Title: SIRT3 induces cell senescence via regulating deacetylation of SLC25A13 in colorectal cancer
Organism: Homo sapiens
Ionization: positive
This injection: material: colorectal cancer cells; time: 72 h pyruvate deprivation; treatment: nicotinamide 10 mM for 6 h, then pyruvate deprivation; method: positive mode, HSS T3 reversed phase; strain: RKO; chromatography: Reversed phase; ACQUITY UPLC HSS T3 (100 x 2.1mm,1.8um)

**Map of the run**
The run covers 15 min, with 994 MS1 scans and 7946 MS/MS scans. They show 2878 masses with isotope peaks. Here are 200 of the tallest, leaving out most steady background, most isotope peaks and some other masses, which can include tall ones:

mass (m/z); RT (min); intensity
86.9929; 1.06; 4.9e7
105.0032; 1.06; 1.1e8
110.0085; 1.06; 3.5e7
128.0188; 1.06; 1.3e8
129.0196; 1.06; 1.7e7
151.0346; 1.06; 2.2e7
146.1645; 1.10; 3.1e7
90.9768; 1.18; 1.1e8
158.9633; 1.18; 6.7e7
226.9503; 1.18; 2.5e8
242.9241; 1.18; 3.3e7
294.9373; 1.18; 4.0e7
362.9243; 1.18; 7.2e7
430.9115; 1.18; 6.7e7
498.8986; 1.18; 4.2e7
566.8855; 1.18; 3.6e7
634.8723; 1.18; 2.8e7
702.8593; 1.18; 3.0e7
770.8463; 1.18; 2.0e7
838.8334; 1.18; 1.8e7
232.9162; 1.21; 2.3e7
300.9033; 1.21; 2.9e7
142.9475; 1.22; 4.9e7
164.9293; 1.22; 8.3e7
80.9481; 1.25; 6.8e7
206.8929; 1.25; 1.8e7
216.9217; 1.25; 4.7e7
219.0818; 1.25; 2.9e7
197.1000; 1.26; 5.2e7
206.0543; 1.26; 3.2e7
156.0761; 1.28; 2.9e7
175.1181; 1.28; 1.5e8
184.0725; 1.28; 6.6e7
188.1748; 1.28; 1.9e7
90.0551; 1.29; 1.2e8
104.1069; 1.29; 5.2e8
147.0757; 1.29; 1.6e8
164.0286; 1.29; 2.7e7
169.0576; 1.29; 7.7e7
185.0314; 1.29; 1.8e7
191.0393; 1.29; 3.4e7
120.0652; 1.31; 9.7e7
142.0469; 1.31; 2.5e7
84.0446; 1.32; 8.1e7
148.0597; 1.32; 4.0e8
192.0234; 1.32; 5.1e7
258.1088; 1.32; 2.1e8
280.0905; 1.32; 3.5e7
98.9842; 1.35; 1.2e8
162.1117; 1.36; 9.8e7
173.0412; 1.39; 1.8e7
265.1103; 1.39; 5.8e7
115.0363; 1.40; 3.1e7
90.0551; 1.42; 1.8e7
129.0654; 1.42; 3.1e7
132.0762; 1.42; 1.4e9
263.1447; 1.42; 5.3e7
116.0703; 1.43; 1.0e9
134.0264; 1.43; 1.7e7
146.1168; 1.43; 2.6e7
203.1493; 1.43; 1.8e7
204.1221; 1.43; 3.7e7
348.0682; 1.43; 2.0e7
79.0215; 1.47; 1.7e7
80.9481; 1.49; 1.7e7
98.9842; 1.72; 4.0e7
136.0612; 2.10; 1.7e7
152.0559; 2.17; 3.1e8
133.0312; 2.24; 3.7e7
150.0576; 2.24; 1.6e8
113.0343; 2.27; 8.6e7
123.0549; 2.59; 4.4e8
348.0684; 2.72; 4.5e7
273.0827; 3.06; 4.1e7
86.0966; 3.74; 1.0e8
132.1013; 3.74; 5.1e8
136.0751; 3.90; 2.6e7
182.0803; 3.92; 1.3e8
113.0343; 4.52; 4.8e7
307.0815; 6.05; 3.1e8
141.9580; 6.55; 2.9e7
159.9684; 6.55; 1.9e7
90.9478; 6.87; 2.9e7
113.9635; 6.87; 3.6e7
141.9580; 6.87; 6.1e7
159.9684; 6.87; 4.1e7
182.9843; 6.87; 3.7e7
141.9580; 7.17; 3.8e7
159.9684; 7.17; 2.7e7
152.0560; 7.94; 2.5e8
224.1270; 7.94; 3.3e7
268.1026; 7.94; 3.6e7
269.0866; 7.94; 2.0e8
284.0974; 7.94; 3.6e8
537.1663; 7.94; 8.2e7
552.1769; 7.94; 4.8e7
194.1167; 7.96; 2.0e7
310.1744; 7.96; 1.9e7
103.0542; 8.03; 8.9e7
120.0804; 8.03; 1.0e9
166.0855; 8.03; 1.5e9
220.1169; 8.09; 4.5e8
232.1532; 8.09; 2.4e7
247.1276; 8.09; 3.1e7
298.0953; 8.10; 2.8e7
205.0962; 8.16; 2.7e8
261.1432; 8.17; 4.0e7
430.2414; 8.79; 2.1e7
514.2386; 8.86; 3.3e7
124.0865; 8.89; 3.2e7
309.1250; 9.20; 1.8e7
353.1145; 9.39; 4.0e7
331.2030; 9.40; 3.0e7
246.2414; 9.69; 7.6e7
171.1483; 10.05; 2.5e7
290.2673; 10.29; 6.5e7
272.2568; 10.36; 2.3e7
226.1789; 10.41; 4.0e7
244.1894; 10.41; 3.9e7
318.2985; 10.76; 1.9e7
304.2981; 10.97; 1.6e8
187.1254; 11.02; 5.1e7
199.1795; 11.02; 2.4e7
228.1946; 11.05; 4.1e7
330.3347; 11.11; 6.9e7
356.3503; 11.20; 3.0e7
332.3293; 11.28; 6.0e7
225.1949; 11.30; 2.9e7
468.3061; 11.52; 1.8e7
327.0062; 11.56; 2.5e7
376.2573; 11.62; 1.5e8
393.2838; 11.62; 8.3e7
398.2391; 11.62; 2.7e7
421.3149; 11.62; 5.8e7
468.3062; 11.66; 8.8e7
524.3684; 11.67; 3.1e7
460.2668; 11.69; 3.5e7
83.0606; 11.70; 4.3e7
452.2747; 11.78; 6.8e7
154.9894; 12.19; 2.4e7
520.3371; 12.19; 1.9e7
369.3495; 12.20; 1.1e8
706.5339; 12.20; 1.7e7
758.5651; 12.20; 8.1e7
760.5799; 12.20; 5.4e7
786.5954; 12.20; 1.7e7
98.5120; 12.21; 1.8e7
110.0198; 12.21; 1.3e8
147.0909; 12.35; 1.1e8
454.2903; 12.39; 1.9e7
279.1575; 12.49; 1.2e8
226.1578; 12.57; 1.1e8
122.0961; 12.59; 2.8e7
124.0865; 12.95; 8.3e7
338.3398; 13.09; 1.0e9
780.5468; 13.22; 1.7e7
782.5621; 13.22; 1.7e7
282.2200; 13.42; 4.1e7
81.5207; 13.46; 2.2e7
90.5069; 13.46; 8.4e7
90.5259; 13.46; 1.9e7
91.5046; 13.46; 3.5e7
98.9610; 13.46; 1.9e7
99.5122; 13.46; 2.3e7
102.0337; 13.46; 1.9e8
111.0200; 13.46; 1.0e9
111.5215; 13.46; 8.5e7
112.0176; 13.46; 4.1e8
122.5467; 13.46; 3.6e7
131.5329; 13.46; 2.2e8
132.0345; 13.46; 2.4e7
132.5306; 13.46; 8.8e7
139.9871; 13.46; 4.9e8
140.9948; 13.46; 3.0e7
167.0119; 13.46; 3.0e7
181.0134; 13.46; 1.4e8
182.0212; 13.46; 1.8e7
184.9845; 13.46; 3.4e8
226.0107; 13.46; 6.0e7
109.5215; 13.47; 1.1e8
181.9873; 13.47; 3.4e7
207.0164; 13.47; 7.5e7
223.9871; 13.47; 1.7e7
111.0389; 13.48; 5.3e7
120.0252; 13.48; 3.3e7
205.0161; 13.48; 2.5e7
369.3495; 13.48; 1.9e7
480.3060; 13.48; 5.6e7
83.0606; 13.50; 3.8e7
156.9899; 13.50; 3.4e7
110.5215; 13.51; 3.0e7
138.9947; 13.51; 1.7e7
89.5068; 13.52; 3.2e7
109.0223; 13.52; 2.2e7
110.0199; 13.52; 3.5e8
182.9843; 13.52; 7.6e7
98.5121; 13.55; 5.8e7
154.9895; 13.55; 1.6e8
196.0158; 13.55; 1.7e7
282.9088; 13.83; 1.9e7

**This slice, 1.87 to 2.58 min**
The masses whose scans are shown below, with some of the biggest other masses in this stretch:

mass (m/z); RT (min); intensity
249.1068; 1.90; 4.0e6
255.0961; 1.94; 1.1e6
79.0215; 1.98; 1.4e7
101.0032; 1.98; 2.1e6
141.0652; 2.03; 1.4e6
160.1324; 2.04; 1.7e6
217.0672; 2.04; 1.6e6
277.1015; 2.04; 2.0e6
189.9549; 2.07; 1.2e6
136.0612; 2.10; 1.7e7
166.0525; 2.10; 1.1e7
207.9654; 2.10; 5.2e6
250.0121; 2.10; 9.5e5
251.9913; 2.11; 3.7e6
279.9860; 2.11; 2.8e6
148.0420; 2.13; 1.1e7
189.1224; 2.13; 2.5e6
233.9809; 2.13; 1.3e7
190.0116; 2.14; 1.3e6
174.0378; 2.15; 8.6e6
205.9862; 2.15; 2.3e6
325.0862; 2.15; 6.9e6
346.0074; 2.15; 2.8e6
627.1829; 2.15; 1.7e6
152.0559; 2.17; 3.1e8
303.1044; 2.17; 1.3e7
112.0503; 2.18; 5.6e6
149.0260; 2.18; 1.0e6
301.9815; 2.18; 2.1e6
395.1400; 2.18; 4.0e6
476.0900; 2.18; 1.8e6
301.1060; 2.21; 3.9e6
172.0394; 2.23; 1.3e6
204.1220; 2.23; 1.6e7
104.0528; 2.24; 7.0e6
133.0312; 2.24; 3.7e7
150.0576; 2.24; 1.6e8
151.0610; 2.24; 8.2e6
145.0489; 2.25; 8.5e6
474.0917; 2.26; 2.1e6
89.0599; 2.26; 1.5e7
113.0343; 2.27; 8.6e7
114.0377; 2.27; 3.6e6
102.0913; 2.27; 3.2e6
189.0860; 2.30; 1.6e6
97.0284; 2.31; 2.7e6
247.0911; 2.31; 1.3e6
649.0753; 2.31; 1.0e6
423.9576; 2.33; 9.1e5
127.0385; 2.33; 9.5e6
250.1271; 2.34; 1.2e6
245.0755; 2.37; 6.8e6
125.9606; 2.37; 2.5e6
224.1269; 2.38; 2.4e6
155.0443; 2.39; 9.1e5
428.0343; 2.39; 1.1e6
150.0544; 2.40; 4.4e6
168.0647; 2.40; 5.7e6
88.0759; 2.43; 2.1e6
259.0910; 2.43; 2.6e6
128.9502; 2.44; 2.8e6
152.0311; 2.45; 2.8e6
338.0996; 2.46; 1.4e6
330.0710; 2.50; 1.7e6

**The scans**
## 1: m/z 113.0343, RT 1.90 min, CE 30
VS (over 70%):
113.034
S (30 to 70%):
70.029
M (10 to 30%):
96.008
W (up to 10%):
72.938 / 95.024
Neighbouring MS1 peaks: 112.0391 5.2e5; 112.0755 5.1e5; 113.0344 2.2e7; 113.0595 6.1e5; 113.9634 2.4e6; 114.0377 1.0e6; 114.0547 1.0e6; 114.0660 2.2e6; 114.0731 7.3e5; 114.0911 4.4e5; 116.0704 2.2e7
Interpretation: Likely formula C4H4N2O2 ([M+H]+, ion C4H5N2O2+). Class: Diazines.
Peak formulas, by exact mass: 70.029 C3H4NO+ loss of HNCO | 95.024 C4H3N2O+ loss of H2O | 96.008 C4H2NO2+ loss of NH3 | 113.034 precursor
Candidates for C4H4N2O2 [M+H]+, with the chance of each: Uracil, O=c1cc[nH]c(=O)[nH]1, p=39% | something else, p=61%

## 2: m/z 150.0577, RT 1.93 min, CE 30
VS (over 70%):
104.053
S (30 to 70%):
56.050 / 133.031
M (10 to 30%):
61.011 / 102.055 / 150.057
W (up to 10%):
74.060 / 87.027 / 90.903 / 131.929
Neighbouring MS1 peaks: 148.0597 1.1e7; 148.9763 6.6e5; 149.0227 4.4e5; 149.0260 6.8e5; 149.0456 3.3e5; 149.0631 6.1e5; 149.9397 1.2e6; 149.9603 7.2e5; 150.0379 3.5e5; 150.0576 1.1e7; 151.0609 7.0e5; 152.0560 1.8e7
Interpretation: Methionine, C5H11NO2S, [M+H]+, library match (level 2). SMILES CSCCC(N)C(=O)O. Compound class: Organic acids and derivatives > Carboxylic acids and derivatives.
Peak formulas, by exact mass: 56.050 C3H6N+ loss of C2H6O2S | 61.011 C2H5S+ loss of C3H7NO2 | 74.060 C3H8NO+ loss of C2H4OS | 87.027 C4H7S+ loss of CH5NO2 | 102.055 C4H8NO2+ loss of CH4S | 104.053 C4H10NS+ loss of CH2O2 | 133.031 C5H9O2S+ loss of NH3 | 150.057 precursor

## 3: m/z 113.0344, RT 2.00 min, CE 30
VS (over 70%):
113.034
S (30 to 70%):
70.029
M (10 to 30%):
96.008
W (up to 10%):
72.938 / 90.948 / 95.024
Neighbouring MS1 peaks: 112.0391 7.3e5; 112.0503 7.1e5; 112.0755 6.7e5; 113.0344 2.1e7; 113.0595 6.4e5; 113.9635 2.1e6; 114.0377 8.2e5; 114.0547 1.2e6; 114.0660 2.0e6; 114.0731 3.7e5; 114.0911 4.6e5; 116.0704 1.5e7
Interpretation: Likely formula C4H4N2O2 ([M+H]+, ion C4H5N2O2+). Class: Diazines.
Peak formulas, by exact mass: 70.029 C3H4NO+ loss of HNCO | 95.024 C4H3N2O+ loss of H2O | 96.008 C4H2NO2+ loss of NH3 | 113.034 precursor
Candidates for C4H4N2O2 [M+H]+, with the chance of each: Uracil, O=c1cc[nH]c(=O)[nH]1, p=39% | something else, p=61%

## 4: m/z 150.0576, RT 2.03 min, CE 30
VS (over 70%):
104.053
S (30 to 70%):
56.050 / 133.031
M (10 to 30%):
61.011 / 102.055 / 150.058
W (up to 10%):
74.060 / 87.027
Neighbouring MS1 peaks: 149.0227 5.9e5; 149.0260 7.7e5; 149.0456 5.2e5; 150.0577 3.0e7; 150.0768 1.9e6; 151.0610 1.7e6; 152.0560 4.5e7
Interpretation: [M+H]+ of Methionine (C5H11NO2S); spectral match. CSCCC(N)C(=O)O. (Carboxylic acids and derivatives).
Peak formulas, by exact mass: 56.050 C3H6N+ loss of C2H6O2S | 61.011 C2H5S+ loss of C3H7NO2 | 74.060 C3H8NO+ loss of C2H4OS | 87.027 C4H7S+ loss of CH5NO2 | 102.055 C4H8NO2+ loss of CH4S | 104.053 C4H10NS+ loss of CH2O2 | 133.031 C5H9O2S+ loss of NH3 | 150.058 precursor

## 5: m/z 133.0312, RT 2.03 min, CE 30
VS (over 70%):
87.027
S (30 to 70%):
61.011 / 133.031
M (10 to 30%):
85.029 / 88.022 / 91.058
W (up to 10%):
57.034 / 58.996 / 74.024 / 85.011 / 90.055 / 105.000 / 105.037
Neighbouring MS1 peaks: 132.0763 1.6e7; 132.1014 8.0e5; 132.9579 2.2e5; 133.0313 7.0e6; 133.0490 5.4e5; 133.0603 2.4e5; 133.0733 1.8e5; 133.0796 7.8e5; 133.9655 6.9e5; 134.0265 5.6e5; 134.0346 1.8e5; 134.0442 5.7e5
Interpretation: Appears at about the same time as scan 2, and the two masses fit one molecule, C5H11NO2S, as [M+H]+ there and [M+H-NH3]+ here. So this ion is probably C5H9O2S+.
Peak formulas, by exact mass: 57.034 C3H5O+ loss of C2H4OS | 58.996 C2H3S+ loss of C3H6O2 | 61.011 C2H5S+ loss of C3H4O2 | 85.011 C4H5S+ loss of CH4O2 | 85.029 C4H5O2+ loss of CH4S | 87.027 C4H7S+ loss of CH2O2 | 105.000 C3H5O2S+ loss of C2H4 | 105.037 C4H9OS+ loss of CO | 133.031 precursor
Candidates for C5H8O2S [M+H]+, with the chance of each: 3-methylsulfanyloxolan-2-one, CSC1CCOC1=O, p=42% | something else, p=58%

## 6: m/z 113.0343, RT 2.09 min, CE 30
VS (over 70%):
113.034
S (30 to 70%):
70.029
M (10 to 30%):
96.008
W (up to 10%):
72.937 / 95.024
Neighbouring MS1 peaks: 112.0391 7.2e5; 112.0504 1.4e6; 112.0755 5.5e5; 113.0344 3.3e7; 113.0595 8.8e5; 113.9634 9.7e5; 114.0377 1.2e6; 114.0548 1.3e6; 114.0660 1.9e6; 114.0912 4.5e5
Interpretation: Likely formula C4H4N2O2 ([M+H]+, ion C4H5N2O2+). Class: Diazines.
Peak formulas, by exact mass: 70.029 C3H4NO+ loss of HNCO | 95.024 C4H3N2O+ loss of H2O | 96.008 C4H2NO2+ loss of NH3 | 113.034 precursor
Candidates for C4H4N2O2 [M+H]+, with the chance of each: Uracil, O=c1cc[nH]c(=O)[nH]1, p=39% | something else, p=61%

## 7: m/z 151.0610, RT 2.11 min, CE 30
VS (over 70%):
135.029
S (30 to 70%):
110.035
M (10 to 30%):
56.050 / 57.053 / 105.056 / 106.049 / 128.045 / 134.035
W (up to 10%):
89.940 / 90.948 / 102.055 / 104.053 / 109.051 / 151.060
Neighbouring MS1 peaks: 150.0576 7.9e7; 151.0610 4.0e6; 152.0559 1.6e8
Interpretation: Composition C5H12NO2S+; not identified further. What was isolated is the M+1 isotope of that ion.

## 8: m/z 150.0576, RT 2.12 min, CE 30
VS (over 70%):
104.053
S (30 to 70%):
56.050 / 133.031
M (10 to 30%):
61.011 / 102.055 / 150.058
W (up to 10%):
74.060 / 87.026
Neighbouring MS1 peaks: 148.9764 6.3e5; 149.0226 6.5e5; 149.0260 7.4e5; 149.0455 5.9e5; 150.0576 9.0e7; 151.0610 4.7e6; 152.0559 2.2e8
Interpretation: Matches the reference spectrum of Methionine. Formula C5H11NO2S, ion [M+H]+, structure CSCCC(N)C(=O)O. Class: Organic acids and derivatives > Carboxylic acids and derivatives.
Peak formulas, by exact mass: 56.050 C3H6N+ loss of C2H6O2S | 61.011 C2H5S+ loss of C3H7NO2 | 74.060 C3H8NO+ loss of C2H4OS | 87.026 C4H7S+ loss of CH5NO2 | 102.055 C4H8NO2+ loss of CH4S | 104.053 C4H10NS+ loss of CH2O2 | 133.031 C5H9O2S+ loss of NH3 | 150.058 precursor

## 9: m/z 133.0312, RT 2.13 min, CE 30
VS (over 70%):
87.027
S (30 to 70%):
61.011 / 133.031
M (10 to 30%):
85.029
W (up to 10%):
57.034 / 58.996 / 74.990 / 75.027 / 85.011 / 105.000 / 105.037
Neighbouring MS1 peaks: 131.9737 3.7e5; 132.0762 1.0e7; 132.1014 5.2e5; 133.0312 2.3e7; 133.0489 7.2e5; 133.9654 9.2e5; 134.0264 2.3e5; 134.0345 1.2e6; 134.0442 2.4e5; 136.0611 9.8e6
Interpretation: Appears at about the same time as scan 2, and together they fit one molecule, C5H11NO2S, as [M+H]+ there and [M+H-NH3]+ here. The ion is then C5H9O2S+.
Peak formulas, by exact mass: 57.034 C3H5O+ loss of C2H4OS | 58.996 C2H3S+ loss of C3H6O2 | 61.011 C2H5S+ loss of C3H4O2 | 74.990 C2H3OS+ loss of C3H6O | 75.027 C3H7S+ loss of C2H2O2 | 85.011 C4H5S+ loss of CH4O2 | 85.029 C4H5O2+ loss of CH4S | 87.027 C4H7S+ loss of CH2O2 | 105.000 C3H5O2S+ loss of C2H4 | 105.037 C4H9OS+ loss of CO | 133.031 precursor
Candidates for C5H8O2S [M+H]+, with the chance of each: 3-methylsulfanyloxolan-2-one, CSC1CCOC1=O, p=42% | something else, p=58%

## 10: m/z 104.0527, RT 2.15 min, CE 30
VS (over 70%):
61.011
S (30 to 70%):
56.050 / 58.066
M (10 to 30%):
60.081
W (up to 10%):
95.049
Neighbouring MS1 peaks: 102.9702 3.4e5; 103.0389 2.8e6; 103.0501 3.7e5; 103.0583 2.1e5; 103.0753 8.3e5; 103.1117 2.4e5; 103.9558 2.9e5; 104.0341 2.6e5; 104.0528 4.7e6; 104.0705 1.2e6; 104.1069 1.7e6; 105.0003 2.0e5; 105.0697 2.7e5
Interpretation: This mass peaks at the same time as that of scan 2, which has this ion among its fragments, so it may be a piece formed before the scan. Going by this scan only: Composition C4H10NS+; not identified further. Possibly formed in the source.
Peak formulas, by exact mass: 56.050 C3H6N+ loss of CH4S | 58.066 C3H8N+ loss of CH2S | 60.081 C3H10N+ loss of CS | 61.011 C2H5S+ loss of C2H5N

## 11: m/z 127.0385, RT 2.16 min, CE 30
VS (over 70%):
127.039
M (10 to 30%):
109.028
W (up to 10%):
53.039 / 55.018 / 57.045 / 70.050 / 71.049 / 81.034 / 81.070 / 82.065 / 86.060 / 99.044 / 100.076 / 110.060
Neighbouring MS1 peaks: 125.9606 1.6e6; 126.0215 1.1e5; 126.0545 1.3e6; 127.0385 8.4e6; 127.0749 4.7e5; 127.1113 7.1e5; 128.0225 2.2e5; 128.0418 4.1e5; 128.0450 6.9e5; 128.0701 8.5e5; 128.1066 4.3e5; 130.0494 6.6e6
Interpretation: Composition C6H7O3+; not identified further.
Peak formulas, by exact mass: 53.039 C4H5+ loss of C2H2O3 | 55.018 C3H3O+ loss of C3H4O2 | 71.049 C4H7O+ loss of C2O2 | 81.034 C5H5O+ loss of CH2O2 | 99.044 C5H7O2+ loss of CO | 109.028 C6H5O2+ loss of H2O | 127.039 precursor

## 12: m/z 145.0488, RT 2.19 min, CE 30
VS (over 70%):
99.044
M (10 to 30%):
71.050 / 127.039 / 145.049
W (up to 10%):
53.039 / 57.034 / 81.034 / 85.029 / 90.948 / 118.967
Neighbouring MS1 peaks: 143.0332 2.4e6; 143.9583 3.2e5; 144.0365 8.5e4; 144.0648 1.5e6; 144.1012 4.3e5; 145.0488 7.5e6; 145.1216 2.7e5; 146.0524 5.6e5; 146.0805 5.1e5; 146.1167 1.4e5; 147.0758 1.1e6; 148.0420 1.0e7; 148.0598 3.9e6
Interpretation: Composition C6H9O4+; not identified further.
Peak formulas, by exact mass: 53.039 C4H5+ loss of C2H4O4 | 57.034 C3H5O+ loss of C3H4O3 | 71.050 C4H7O+ loss of C2H2O3 | 81.034 C5H5O+ loss of CH2O2 + H2O | 85.029 C4H5O2+ loss of C2H4O2 | 99.044 C5H7O2+ loss of CH2O2 | 127.039 C6H7O3+ loss of H2O | 145.049 precursor

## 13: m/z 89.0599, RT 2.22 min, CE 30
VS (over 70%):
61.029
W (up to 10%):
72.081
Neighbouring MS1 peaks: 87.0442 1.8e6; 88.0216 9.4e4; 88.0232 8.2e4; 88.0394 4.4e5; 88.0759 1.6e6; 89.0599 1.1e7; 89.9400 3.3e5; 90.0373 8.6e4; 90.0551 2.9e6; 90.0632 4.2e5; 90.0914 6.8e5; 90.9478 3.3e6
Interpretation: Likely formula C4H8O2 ([M+H]+, ion C4H9O2+).
Peak formulas, by exact mass: 61.029 C2H5O2+ loss of C2H4
Candidates for C4H8O2 [M+H]+, with the chance of each: Ethyl acetate, CCOC(C)=O, p=41% | 2-methoxy-3-methyloxirane, COC1OC1C, p=5% | 2-methyloxetan-2-ol, CC1(O)CCO1, p=4% | something else, p=50%

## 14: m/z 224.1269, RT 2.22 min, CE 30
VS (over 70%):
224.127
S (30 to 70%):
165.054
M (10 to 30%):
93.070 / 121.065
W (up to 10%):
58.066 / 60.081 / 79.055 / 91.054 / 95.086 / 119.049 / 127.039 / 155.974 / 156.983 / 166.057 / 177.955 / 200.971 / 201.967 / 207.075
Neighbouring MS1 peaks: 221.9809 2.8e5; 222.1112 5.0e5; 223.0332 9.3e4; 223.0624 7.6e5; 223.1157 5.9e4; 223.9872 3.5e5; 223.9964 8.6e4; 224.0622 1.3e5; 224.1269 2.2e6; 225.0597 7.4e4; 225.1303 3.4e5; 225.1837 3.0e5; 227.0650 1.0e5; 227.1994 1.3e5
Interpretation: Composition C12H18NO3+; not identified further.
Peak formulas, by exact mass: 58.066 C3H8N+ | 60.081 C3H10N+ | 79.055 C6H7+ | 91.054 C7H7+ | 93.070 C7H9+ | 95.086 C7H11+ | 119.049 C8H7O+ | 121.065 C8H9O+ | 127.039 C6H7O3+ loss of C6H11N | 165.054 C9H9O3+ loss of C3H9N | 224.127 precursor

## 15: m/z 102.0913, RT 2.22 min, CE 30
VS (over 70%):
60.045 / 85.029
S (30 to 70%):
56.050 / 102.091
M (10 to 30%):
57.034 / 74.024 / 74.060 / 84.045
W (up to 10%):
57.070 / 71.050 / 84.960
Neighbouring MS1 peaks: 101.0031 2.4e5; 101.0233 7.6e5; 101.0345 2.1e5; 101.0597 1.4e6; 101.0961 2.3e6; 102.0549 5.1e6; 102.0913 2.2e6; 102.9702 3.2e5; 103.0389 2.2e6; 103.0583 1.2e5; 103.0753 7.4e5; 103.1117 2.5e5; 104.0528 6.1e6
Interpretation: Composition C5H12NO+; not identified further. The spectrum may be mixed.
Peak formulas, by exact mass: 56.050 C3H6N+ loss of C2H6O | 57.034 C3H5O+ loss of C2H7N | 57.070 C4H9+ loss of CH3NO | 60.045 C2H6NO+ loss of C3H6 | 71.050 C4H7O+ loss of CH5N | 74.060 C3H8NO+ loss of C2H4 | 102.091 precursor

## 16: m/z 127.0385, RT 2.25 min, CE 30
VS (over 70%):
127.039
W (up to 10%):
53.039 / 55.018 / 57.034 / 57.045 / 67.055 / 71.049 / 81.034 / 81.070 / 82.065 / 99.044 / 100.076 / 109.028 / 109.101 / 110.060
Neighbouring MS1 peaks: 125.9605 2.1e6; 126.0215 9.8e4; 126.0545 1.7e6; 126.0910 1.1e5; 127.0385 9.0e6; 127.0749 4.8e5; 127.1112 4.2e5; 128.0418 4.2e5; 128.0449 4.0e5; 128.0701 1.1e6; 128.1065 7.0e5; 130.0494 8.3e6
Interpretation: Composition C6H7O3+; not identified further.
Peak formulas, by exact mass: 53.039 C4H5+ loss of C2H2O3 | 55.018 C3H3O+ loss of C3H4O2 | 57.034 C3H5O+ loss of C3H2O2 | 71.049 C4H7O+ loss of C2O2 | 81.034 C5H5O+ loss of CH2O2 | 99.044 C5H7O2+ loss of CO | 109.028 C6H5O2+ loss of H2O | 127.039 precursor

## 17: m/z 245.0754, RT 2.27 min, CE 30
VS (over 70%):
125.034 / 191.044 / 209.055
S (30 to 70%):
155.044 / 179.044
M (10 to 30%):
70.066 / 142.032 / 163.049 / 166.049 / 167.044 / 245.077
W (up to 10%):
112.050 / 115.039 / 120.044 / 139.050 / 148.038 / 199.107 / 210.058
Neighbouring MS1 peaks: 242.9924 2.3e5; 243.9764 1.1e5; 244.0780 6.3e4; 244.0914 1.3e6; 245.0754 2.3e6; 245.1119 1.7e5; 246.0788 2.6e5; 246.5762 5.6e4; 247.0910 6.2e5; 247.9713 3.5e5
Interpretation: Neutral formula C9H12N2O6 ([M+H]+); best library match Pseudouridine, SMILES C1(O)C(c2c[nH]c(=O)[nH]c2=O)OC(CO)C1O. Compound class: Nucleosides, nucleotides, and analogues > Nucleoside and nucleotide analogues.
Peak formulas, by exact mass: 120.044 C7H6NO+ | 125.034 C5H5N2O2+ | 139.050 C6H7N2O2+ | 148.038 C8H6NO2+ | 155.044 C6H7N2O3+ loss of C3H6O3 | 163.049 C8H7N2O2+ | 166.049 C8H8NO3+ loss of CH5NO3 | 167.044 C7H7N2O3+ loss of C2H6O3 | 179.044 C8H7N2O3+ | 191.044 C9H7N2O3+ loss of 3 H2O | 209.055 C9H9N2O4+ loss of 2 H2O | 245.077 precursor

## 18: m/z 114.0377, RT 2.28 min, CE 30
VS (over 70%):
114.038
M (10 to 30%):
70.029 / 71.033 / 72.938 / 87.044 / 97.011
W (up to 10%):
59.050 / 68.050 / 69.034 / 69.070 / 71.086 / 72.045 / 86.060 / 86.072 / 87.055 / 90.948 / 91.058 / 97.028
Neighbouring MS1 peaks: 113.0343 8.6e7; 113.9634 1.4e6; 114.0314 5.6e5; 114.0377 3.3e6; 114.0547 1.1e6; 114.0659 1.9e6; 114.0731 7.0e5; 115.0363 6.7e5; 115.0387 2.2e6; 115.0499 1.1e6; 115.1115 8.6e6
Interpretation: Tentative composition C4H5N2O2+. What was isolated is the M+1 isotope of that ion. The spectrum may be mixed.

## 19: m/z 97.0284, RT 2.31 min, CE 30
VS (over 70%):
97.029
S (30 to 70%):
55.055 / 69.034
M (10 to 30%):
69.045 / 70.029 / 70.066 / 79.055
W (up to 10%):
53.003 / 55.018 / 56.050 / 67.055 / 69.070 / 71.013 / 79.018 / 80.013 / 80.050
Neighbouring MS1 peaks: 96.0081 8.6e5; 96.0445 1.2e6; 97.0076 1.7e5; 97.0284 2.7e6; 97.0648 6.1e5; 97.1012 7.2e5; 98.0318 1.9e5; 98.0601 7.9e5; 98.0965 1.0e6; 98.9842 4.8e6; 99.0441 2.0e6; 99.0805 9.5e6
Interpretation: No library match. Formula: undetermined. Mass differences fit CO to 69.034, C2H2O to 55.018.

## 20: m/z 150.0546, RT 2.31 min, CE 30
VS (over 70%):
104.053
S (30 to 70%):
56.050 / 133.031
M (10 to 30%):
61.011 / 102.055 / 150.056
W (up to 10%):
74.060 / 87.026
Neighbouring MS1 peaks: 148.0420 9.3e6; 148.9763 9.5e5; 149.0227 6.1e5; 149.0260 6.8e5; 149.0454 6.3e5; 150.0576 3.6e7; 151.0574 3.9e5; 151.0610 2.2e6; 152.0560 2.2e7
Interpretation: Tentative composition C8H8NO2+. Another ion of the same compound would help confirm this. The spectrum may be mixed.

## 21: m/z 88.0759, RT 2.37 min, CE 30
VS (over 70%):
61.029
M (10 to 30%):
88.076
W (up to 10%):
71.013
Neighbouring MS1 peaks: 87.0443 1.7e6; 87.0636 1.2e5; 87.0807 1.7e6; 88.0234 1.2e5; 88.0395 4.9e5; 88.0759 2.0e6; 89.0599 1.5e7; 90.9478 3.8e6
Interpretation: Tentative composition C4H10NO+. Some main peaks are unassigned, so the spectrum may be mixed.

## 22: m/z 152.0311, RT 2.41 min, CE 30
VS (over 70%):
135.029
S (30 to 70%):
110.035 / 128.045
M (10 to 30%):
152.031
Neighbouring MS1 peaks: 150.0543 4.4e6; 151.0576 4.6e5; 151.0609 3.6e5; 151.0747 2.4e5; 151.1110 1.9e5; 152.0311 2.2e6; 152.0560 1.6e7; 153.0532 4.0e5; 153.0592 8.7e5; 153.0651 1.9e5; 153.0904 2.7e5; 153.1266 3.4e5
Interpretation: Tentative composition C5H7NNaO3+. Another ion of the same compound would help confirm this. The spectrum may be mixed.

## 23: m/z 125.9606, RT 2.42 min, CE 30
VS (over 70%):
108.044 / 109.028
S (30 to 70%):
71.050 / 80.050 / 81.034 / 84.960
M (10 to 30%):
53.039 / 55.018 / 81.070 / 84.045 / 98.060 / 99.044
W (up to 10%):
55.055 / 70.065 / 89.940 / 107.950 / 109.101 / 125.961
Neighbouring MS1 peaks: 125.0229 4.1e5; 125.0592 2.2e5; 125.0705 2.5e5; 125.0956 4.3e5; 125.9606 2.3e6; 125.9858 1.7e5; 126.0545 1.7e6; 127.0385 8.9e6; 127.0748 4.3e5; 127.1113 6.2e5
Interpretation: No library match. Formula: undetermined. The spectrum may be mixed.

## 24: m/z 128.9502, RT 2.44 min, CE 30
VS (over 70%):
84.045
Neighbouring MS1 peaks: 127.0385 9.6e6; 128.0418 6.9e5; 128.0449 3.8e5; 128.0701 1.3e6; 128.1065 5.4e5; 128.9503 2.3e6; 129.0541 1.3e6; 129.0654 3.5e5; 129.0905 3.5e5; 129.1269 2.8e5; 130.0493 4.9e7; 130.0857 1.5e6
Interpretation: Tentative composition C2H3Cl2O2+. This spectrum alone may not be enough to confirm it. Some main peaks are unassigned, so the spectrum may be mixed. The spectrum may be mixed.

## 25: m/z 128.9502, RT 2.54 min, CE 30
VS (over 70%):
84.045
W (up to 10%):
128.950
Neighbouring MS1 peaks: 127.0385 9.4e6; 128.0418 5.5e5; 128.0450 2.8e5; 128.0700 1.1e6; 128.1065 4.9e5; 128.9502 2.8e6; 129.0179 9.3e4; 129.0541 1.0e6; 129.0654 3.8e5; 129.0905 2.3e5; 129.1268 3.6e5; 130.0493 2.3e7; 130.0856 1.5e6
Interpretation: Tentative composition C2H3Cl2O2+. This spectrum alone may not be enough to confirm it. Some main peaks are unassigned, so the spectrum may be mixed.

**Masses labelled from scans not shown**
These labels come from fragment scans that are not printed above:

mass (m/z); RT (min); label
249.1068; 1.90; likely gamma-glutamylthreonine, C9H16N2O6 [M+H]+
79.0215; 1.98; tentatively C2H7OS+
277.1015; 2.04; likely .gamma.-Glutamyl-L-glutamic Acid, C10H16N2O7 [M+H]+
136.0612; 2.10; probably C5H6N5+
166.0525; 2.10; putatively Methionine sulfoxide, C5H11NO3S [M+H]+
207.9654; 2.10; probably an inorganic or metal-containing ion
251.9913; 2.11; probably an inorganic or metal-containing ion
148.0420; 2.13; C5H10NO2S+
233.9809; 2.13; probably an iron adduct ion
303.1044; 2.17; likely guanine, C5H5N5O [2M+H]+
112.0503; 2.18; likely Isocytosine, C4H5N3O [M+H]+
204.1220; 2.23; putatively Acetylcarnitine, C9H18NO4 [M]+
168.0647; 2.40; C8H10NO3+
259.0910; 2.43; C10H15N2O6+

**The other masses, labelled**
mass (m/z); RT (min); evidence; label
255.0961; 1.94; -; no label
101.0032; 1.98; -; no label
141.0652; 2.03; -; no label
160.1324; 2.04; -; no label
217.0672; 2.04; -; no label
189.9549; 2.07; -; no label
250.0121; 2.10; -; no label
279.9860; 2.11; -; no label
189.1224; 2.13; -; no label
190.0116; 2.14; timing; probably [M+K]+ of the molecule that gives 303.1044 (likely guanine)
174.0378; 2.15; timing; probably [M+Na]+ of the molecule that gives 303.1044 (likely guanine)
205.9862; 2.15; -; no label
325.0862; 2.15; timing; probably [2M+Na]+ of the molecule that gives 303.1044 (likely guanine)
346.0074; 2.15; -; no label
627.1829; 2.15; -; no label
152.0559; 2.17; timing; probably [M+H]+ of the molecule that gives 303.1044 (likely guanine)
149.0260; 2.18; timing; probably [M+H-NH3]+ of the molecule that gives 166.0525 (putatively Methionine sulfoxide)
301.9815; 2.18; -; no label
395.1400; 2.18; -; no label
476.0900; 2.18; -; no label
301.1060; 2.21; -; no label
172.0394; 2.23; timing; probably [M+Na]+ of the molecule that gives 150.0576 (putatively Methionine)
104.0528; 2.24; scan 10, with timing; C4H10NS+, probably an in-source fragment of the molecule that gives 150.0576 (putatively Methionine)
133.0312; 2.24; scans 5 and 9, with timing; probably [M+H-NH3]+ of the molecule that gives 150.0576 (putatively Methionine)
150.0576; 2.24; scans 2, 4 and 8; putatively Methionine, C5H11NO2S [M+H]+
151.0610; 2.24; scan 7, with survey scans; probably an isotope peak of 150.0576
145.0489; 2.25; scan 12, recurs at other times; C6H9O4+ (perhaps background, or a peak's tail)
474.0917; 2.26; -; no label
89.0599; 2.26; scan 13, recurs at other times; probably C4H8O2 [M+H]+ (perhaps background, or a peak's tail)
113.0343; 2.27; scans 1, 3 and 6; probably C4H4N2O2 [M+H]+
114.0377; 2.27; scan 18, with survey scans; probably an isotope peak of 113.0343
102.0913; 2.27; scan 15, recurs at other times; C5H12NO+ (the spectrum may be mixed) (perhaps background, or a peak's tail)
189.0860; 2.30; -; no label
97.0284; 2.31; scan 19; no label
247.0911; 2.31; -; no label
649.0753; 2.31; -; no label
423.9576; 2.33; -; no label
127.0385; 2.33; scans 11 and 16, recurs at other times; C6H7O3+ (perhaps background, or a peak's tail)
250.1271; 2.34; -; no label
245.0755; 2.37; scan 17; putatively Pseudouridine, C9H12N2O6 [M+H]+
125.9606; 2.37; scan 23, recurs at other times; no label (perhaps background, or a peak's tail)
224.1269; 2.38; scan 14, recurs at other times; C12H18NO3+ (perhaps background, or a peak's tail)
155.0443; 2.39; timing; probably an in-source fragment of the molecule that gives 245.0755 (putatively Pseudouridine)
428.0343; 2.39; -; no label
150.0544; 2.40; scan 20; tentatively C8H8NO2+ (the spectrum may be mixed)
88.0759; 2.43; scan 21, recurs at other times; tentatively C4H10NO+ (the spectrum may be mixed) (perhaps background, or a peak's tail)
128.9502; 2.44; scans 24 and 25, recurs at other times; tentatively C2H3Cl2O2+ (the spectrum may be mixed) (perhaps background, or a peak's tail)
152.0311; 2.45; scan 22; tentatively C5H7NNaO3+ (the spectrum may be mixed)
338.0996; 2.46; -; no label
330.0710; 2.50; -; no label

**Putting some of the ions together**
- At 2.10 min, 2 masses probably come from one molecule, putatively Methionine sulfoxide (C5H11NO3S): 166.0525 [M+H]+ and 149.0260 [M+H-NH3]+.
- At 2.17 min, 5 masses probably come from one molecule, likely guanine (C5H5N5O): 303.1044 [2M+H]+, 152.0559 [M+H]+, 174.0378 [M+Na]+, 190.0116 [M+K]+ and 325.0862 [2M+Na]+.
- At 2.24 min, 4 masses probably come from one molecule, putatively Methionine (C5H11NO2S): 150.0576 [M+H]+, 172.0394 [M+Na]+, 133.0312 [M+H-NH3]+ and 104.0528 fragment.
- At 2.37 min, 2 masses probably come from one molecule, putatively Pseudouridine (C9H12N2O6): 245.0755 [M+H]+ and 155.0443 fragment.